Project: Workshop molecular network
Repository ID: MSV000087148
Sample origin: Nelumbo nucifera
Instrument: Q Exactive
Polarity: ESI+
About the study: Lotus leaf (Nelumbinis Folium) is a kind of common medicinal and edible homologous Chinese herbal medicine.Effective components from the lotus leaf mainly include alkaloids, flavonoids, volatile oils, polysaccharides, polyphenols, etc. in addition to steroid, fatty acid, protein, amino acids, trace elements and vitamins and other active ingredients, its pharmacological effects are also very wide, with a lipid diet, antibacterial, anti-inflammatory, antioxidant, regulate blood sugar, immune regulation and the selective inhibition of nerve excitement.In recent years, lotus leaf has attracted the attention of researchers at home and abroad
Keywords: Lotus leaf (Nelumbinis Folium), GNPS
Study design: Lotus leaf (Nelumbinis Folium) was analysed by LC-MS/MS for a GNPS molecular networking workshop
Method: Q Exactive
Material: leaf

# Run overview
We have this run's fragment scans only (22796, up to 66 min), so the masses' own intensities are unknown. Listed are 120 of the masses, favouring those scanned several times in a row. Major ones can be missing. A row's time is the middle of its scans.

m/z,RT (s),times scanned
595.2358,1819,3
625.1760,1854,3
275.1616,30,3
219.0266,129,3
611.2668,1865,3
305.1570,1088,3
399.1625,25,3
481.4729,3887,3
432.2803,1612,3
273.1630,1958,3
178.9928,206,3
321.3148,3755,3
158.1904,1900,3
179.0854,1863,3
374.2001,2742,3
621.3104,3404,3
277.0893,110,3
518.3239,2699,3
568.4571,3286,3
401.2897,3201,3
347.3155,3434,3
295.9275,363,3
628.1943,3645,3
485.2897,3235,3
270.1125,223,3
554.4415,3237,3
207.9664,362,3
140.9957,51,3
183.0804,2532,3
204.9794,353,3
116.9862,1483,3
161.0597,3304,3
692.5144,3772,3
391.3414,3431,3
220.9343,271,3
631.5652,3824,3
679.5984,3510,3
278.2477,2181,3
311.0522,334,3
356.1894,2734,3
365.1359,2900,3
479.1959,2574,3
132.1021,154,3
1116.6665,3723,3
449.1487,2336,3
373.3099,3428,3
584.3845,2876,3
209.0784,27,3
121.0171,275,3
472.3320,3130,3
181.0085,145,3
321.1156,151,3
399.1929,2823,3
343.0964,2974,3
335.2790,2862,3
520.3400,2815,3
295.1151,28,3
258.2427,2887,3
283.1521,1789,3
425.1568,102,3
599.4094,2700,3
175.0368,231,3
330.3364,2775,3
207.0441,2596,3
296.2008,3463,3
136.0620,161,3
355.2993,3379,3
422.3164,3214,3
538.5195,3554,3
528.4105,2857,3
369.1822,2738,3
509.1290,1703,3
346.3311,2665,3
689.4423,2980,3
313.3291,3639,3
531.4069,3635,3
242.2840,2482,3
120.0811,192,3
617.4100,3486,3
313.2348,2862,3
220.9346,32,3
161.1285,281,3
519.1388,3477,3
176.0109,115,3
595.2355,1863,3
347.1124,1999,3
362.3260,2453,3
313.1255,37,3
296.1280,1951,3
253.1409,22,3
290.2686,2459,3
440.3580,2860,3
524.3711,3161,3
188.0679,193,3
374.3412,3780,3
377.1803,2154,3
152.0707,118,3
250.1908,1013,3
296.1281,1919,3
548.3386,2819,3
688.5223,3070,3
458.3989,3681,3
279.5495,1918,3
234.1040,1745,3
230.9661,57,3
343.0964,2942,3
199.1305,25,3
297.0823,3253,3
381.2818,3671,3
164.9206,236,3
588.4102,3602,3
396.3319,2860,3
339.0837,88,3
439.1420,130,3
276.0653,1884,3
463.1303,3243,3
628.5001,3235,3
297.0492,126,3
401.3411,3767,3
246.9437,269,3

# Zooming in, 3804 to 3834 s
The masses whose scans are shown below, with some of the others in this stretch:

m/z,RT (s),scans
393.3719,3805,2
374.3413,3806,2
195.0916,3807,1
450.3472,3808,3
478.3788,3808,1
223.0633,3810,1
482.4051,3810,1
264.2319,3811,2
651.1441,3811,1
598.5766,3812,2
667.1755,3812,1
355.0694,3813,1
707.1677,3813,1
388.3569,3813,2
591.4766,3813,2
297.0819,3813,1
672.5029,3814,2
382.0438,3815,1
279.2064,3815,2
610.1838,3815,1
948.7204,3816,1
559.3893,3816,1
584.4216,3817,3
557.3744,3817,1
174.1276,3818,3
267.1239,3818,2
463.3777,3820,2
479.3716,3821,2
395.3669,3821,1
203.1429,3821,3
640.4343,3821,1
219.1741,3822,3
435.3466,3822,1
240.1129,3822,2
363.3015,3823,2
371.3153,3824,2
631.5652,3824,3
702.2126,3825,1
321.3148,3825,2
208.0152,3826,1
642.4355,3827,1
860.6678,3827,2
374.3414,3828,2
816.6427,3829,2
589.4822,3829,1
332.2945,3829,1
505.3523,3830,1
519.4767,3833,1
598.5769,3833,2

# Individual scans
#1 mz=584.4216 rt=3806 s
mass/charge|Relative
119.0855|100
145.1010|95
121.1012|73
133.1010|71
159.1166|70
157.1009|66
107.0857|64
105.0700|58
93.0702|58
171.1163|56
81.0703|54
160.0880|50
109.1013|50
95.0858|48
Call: By mass alone: 159.1166 C12H15+, 145.1010 C11H13+, 133.1010 C10H13+, 121.1012 C9H13+, 119.0855 C9H11+.

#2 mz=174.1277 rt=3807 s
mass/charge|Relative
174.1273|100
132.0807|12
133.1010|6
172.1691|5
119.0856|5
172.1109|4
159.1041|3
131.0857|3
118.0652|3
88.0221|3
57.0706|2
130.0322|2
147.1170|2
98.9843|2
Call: Ion formula C12H16N+; adduct and structure open. Estimated probability 0.99.

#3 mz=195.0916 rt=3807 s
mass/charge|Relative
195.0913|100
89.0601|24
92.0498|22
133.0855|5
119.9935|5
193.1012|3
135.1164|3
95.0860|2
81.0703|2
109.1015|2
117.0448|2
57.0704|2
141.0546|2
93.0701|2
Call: Ion formula probably C13H11N2+.

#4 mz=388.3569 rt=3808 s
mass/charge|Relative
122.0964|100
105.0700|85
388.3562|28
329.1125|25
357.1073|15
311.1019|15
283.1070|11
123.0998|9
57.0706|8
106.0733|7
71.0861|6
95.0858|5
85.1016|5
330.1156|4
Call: Assigned product ions: 122.0964 C8H12N+, 105.0700 C8H9+. Likely formula C26H45NO ([M+H]+, ion C26H46NO+). Estimated probability 0.94. Class: Fatty Acyls.
Ranked candidates for C26H45NO [M+H]+:
N-(2-phenylethyl)octadecanamide, CCCCCCCCCCCCCCCCCC(=O)NCCc1ccccc1 (in silico) (0.17)
other (0.83)

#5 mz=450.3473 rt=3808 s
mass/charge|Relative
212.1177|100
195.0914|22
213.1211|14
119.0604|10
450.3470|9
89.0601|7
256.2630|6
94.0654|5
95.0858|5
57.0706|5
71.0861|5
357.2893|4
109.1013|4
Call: Peaks explained: 212.1177 C13H14N3+, 195.0914 C13H11N2+, 119.0604 C7H7N2+. Likely formula C29H43N3O ([M+H]+, ion C29H44N3O+). Estimated probability 0.93.
Ranked candidates for C29H43N3O [M+H]+:
CCCCCCCCCCCCCCCC(=O)NC(=Nc1ccccc1)Nc1ccccc1 (in silico) (0.22)
other (0.78)

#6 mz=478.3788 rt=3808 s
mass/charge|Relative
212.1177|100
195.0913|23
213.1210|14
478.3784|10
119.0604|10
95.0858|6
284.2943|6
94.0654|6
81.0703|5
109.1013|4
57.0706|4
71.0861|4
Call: Likely formula C31H47N3O ([M+H]+, ion C31H48N3O+). Estimated probability 0.91. Class: Benzene and substituted derivatives.
Ranked candidates for C31H47N3O [M+H]+:
CCCCCCCCCCCCCCCCCC(=O)NC(=Nc1ccccc1)Nc1ccccc1 (in silico) (0.20)
other (0.80)

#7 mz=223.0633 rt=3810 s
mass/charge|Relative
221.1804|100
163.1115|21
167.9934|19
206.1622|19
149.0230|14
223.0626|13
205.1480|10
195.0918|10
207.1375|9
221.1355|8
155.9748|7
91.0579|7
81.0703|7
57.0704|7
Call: By mass alone: 81.0703 C6H9+, 57.0704 C4H9+.

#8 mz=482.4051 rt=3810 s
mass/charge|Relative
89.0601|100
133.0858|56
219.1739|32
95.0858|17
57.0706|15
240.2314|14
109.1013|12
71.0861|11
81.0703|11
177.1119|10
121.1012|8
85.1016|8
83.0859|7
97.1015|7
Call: Likely formula C25H52O7 ([M+NH4]+, ion C25H56NO7+). Estimated probability 0.85. Class: Organooxygen compounds. This scan alone may not settle the call.
Ranked candidates for C25H52O7 [M+NH4]+:
CCCCCCCCCCCCCOCCOCCOCCOCCOCCOCCO (0.17)
CCCCCCCCCCCC(C)OCCOCCOCCOCCOCCOCCO (in silico) (0.10)
CC(C)CCCCCCCCCCOCCOCCOCCOCCOCCOCCO (0.03)
other (0.70)

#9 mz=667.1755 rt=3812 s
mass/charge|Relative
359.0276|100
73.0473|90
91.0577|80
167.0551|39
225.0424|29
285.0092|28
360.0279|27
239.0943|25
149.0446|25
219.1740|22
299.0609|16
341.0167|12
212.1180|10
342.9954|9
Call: Reads as siloxane background ion. Estimated probability 0.95.

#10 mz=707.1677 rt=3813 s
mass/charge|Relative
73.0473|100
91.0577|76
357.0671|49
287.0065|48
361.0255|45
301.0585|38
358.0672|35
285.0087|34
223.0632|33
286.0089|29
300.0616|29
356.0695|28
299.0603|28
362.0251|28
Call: Not annotated.

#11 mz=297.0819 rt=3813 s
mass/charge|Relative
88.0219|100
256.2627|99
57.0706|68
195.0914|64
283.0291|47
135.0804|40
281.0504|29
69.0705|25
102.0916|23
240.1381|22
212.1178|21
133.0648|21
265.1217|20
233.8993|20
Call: Unknown.

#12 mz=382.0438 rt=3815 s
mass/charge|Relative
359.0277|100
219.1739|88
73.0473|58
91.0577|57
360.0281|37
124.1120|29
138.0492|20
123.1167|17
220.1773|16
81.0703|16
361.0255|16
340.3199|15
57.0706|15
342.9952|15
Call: By mass alone: 124.1120 C8H14N+, 123.1167 C9H15+, 81.0703 C6H9+.

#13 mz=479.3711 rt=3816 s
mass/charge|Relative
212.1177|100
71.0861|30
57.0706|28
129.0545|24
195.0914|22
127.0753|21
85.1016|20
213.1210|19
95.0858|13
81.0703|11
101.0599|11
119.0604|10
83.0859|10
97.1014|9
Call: By mass alone: 129.0545 C6H9O3+, 127.0753 C7H11O2+, 95.0858 C7H11+, 85.1016 C6H13+, 71.0861 C5H11+.

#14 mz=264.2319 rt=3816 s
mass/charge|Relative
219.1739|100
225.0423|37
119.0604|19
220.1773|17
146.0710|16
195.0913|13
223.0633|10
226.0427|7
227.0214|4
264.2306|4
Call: Losses from the precursor: C2H7N to 219.1739. Ion formula probably C17H30NO+.

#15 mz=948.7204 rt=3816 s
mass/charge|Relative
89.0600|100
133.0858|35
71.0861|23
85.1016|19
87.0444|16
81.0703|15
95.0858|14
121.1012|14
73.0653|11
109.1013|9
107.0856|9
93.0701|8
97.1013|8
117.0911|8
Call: By mass alone: 133.0858 C6H13O3+, 89.0600 C4H9O2+, 87.0444 C4H7O2+, 85.1016 C6H13+, 71.0861 C5H11+. Often a marker: 133.0858 (polyethylene glycol unit), 89.0600 (polyethylene glycol unit); isomers are possible.

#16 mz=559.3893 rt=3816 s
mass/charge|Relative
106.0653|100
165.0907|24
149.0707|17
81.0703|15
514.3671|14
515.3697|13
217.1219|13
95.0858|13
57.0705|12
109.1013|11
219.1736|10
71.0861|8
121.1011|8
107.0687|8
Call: By mass alone: 149.0707 C8H9N2O+, 109.1013 C8H13+, 106.0653 C7H8N+, 95.0858 C7H11+, 81.0703 C6H9+. Candidate ion formulas, none certain: C36H51N2O3+, score 0.30.

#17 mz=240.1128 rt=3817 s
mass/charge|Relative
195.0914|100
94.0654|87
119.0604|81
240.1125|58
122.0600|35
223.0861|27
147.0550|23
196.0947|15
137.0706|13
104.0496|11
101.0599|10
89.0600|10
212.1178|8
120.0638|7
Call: Peaks explained: 195.0914 C13H11N2+, 94.0654 C6H8N+. Likely formula C14H13N3O ([M+H]+, ion C14H14N3O+). Estimated probability 0.93.

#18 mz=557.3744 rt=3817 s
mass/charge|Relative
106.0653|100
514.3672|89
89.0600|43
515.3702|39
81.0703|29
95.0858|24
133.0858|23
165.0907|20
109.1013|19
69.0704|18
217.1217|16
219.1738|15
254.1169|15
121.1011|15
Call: By mass alone: 133.0858 C6H13O3+, 106.0653 C7H8N+, 95.0858 C7H11+, 89.0600 C4H9O2+, 81.0703 C6H9+. Often a marker: 133.0858 (polyethylene glycol unit), 89.0600 (polyethylene glycol unit); isomers are possible.

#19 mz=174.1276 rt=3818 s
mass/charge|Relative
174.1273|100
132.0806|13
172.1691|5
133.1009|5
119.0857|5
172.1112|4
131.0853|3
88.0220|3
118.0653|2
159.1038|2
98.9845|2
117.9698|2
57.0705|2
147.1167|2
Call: Ion formula C12H16N+; adduct and structure open. Estimated probability 0.99.

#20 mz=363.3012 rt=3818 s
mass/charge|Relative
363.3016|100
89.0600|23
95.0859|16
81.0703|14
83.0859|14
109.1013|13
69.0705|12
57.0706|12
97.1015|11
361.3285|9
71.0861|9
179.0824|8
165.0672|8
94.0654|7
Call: By mass alone: 109.1013 C8H13+, 95.0859 C7H11+, 89.0600 C4H9O2+, 83.0859 C6H11+, 81.0703 C6H9+. Often a marker: 89.0600 (polyethylene glycol unit); isomers are possible.

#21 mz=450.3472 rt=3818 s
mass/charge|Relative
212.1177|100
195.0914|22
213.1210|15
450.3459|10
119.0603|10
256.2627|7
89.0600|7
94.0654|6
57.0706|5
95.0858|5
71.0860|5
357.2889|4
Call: Assigned ions: 212.1177 C13H14N3+, 195.0914 C13H11N2+. Likely formula C29H43N3O ([M+H]+, ion C29H44N3O+). Estimated probability 0.93.
Ranked candidates for C29H43N3O [M+H]+:
CCCCCCCCCCCCCCCC(=O)NC(=Nc1ccccc1)Nc1ccccc1 (in silico) (0.22)
other (0.78)

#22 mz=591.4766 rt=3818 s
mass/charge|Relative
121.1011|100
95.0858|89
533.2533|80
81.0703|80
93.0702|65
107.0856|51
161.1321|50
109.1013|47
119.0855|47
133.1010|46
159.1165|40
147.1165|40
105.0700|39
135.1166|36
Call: By mass alone: 121.1011 C9H13+, 107.0856 C8H11+, 95.0858 C7H11+, 93.0702 C7H9+, 81.0703 C6H9+.

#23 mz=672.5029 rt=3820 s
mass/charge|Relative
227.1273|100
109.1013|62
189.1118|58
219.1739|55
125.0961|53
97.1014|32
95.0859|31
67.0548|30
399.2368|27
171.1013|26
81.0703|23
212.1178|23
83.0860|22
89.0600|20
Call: Assigned product ions: 227.1273 C12H19O4+, 109.1013 C8H13+. Ion formula probably C37H70NO9+.

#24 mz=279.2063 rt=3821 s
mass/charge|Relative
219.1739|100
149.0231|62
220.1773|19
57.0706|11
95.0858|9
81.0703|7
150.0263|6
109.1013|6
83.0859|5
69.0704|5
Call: Assigned product ions: 219.1739 C15H23O+, 95.0858 C7H11+, 81.0703 C6H9+, 57.0706 C4H9+. Ion formula probably C16H27N2O2+. Estimated probability 0.68.
Ranked candidates for C16H26N2O2 [M+H]+:
(3,5-ditert-butyl-4-hydroxyphenyl)methylurea, CC(C)(C)c1cc(CNC(N)=O)cc(C(C)(C)C)c1O (0.13)
CN(Cc1cc(C(C)(C)C)c(O)c(C(C)(C)C)c1)N=O (in silico) (0.09)
other (0.78)

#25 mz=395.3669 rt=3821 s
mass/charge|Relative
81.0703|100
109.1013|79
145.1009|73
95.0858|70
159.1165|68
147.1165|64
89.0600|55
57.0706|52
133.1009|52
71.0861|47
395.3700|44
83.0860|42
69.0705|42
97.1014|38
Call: Peaks explained: 109.1013 C8H13+, 81.0703 C6H9+. Likely formula C29H50O2 ([M+H-2H2O]+, ion C29H47+). Estimated probability 0.86. Class: Steroids and steroid derivatives.

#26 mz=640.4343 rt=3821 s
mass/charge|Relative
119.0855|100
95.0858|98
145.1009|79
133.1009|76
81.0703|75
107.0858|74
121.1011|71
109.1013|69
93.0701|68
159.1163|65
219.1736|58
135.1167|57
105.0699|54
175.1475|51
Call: Fragments: 145.1009 C11H13+, 133.1009 C10H13+, 119.0855 C9H11+, 107.0858 C8H11+, 95.0858 C7H11+, 81.0703 C6H9+. Ion formula probably C42H58NO4+. Estimated probability 0.72.

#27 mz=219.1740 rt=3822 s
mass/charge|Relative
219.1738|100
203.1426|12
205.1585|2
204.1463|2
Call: Assigned product ions: 205.1585 C14H21O+, 203.1426 C14H19O+. Ion formula C15H23O+; adduct and structure open. Possibly formed in the source. Estimated probability 0.99.

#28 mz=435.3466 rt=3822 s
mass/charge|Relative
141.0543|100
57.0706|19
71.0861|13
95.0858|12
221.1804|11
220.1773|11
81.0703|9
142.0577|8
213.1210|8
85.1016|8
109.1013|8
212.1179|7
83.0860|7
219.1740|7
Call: Peaks explained: 141.0543 C7H9O3+, 95.0858 C7H11+, 71.0861 C5H11+, 57.0706 C4H9+. Ion formula C27H47O4+; adduct and structure open. Estimated probability 0.99.

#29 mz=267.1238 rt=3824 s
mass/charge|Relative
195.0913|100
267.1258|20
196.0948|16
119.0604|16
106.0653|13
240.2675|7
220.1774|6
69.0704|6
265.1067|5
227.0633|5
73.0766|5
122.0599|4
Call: Formula C15H14N4O ([M+H]+), rings plus double bonds: 11. No structure assigned.

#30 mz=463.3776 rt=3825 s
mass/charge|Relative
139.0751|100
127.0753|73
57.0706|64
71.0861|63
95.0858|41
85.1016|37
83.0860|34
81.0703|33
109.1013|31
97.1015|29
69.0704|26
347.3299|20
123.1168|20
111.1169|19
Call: Likely formula C29H50O4 ([M+H]+, ion C29H51O4+). Estimated probability 0.80.
Ranked candidates for C29H50O4 [M+H]+:
CC1=C(CCC(C)(O)CCCC(C)CCCC(C)CCCC(C)C)C(=O)C2(C)OC2(C)C1=O (0.08)
CC1=C2CCC(C)(CCCC(C)CCCC(C)CCCC(C)C)OC23OC3(C)C(C)(O)C1=O (0.06)
CC1=C(C)C(=O)C2(CCC(C)(O)CCCC(C)CCCC(C)CCCC(C)C)OC2(C)C1=O (0.05)
Alpha-Tocospiro A, CC(=O)C1(O)C(C)=C(C)C(=O)C12CCC(C)(CCCC(C)CCCC(C)CCCC(C)C)O2 (0.04)
other (0.77)

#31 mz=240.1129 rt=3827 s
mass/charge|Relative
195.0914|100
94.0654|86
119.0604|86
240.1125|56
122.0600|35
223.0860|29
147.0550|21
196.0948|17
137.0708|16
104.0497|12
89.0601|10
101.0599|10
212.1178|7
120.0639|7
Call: Likely formula C14H13N3O ([M+H]+, ion C14H14N3O+). Estimated probability 0.92.

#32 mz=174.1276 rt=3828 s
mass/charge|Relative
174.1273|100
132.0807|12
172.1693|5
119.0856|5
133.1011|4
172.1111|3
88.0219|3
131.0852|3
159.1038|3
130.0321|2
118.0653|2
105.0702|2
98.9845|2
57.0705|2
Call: Ion formula C12H16N+; adduct and structure open. Estimated probability 0.99.

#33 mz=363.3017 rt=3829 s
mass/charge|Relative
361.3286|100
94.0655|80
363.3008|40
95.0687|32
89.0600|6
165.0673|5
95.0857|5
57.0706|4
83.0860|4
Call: By mass alone: 94.0655 C6H8N+, 89.0600 C4H9O2+.

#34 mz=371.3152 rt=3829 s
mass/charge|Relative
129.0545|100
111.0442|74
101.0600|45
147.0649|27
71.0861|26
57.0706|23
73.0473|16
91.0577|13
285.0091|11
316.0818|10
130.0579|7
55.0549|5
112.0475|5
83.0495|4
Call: Fragments: 147.0649 C6H11O4+, 129.0545 C6H9O3+, 111.0442 C6H7O2+, 101.0600 C5H9O2+. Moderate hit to Di(2-ethylhexyl) adipate, CCCCC(CC)COC(=O)CCCCC(=O)OCC(CC)CCCC; C22H42O4 as [M+H]+. The formula is firmer than the structure. Belongs to Fatty Acyls.

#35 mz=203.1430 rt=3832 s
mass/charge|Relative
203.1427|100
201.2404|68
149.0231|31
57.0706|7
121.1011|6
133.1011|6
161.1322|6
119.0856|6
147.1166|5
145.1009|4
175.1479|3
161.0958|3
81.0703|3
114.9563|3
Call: Ion formula probably C14H19O+.

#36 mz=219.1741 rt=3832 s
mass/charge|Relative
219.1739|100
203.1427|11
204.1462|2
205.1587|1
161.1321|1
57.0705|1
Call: Ion formula C15H23O+; adduct and structure open. Possibly formed in the source. Estimated probability 1.00.

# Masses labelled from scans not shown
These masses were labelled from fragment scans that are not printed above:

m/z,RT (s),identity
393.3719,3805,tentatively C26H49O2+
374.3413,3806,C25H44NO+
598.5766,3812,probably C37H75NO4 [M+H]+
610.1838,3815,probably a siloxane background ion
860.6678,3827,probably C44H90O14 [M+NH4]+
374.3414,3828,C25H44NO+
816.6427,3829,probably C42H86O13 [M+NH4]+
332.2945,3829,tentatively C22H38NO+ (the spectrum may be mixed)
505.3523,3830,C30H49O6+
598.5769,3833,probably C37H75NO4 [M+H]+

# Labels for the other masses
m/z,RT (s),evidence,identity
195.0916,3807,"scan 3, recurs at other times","tentatively C13H11N2+ (perhaps background, or a peak's tail)"
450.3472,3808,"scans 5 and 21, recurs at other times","probably C29H43N3O [M+H]+ (perhaps background, or a peak's tail)"
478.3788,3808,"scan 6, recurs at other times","probably C31H47N3O [M+H]+ (perhaps background, or a peak's tail)"
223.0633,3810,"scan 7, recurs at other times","unassigned (perhaps background, or a peak's tail)"
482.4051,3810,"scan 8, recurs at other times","probably C25H52O7 [M+NH4]+ (perhaps background, or a peak's tail)"
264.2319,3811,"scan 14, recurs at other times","tentatively C17H30NO+ (perhaps background, or a peak's tail)"
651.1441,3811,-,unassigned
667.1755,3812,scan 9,probably a siloxane background ion
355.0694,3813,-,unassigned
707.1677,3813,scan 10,unassigned
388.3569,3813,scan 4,probably C26H45NO [M+H]+
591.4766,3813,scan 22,unassigned
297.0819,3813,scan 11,unassigned
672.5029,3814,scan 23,tentatively C37H70NO9+
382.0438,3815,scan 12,unassigned
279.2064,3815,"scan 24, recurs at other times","tentatively C16H27N2O2+ (perhaps background, or a peak's tail)"
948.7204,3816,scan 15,unassigned
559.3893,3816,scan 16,unassigned
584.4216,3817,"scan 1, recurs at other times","unassigned (perhaps background, or a peak's tail)"
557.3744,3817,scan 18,unassigned
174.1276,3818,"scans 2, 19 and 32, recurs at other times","C12H16N+ (perhaps background, or a peak's tail)"
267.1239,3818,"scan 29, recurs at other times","probably C15H14N4O [M+H]+ (perhaps background, or a peak's tail)"
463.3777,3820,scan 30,probably C29H50O4 [M+H]+
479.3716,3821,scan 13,unassigned
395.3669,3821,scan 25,probably C29H50O2 [M+H-2H2O]+
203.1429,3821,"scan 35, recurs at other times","tentatively C14H19O+ (perhaps background, or a peak's tail)"
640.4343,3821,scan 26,tentatively C42H58NO4+
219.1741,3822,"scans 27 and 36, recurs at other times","C15H23O+ (perhaps background, or a peak's tail)"
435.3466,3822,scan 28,C27H47O4+
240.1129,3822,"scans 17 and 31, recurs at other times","probably C14H13N3O [M+H]+ (perhaps background, or a peak's tail)"
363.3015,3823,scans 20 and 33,unassigned
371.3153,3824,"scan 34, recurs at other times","tentatively Di(2-ethylhexyl) adipate or an isomer, C22H42O4 [M+H]+, usually a lab contaminant (perhaps background, or a peak's tail)"
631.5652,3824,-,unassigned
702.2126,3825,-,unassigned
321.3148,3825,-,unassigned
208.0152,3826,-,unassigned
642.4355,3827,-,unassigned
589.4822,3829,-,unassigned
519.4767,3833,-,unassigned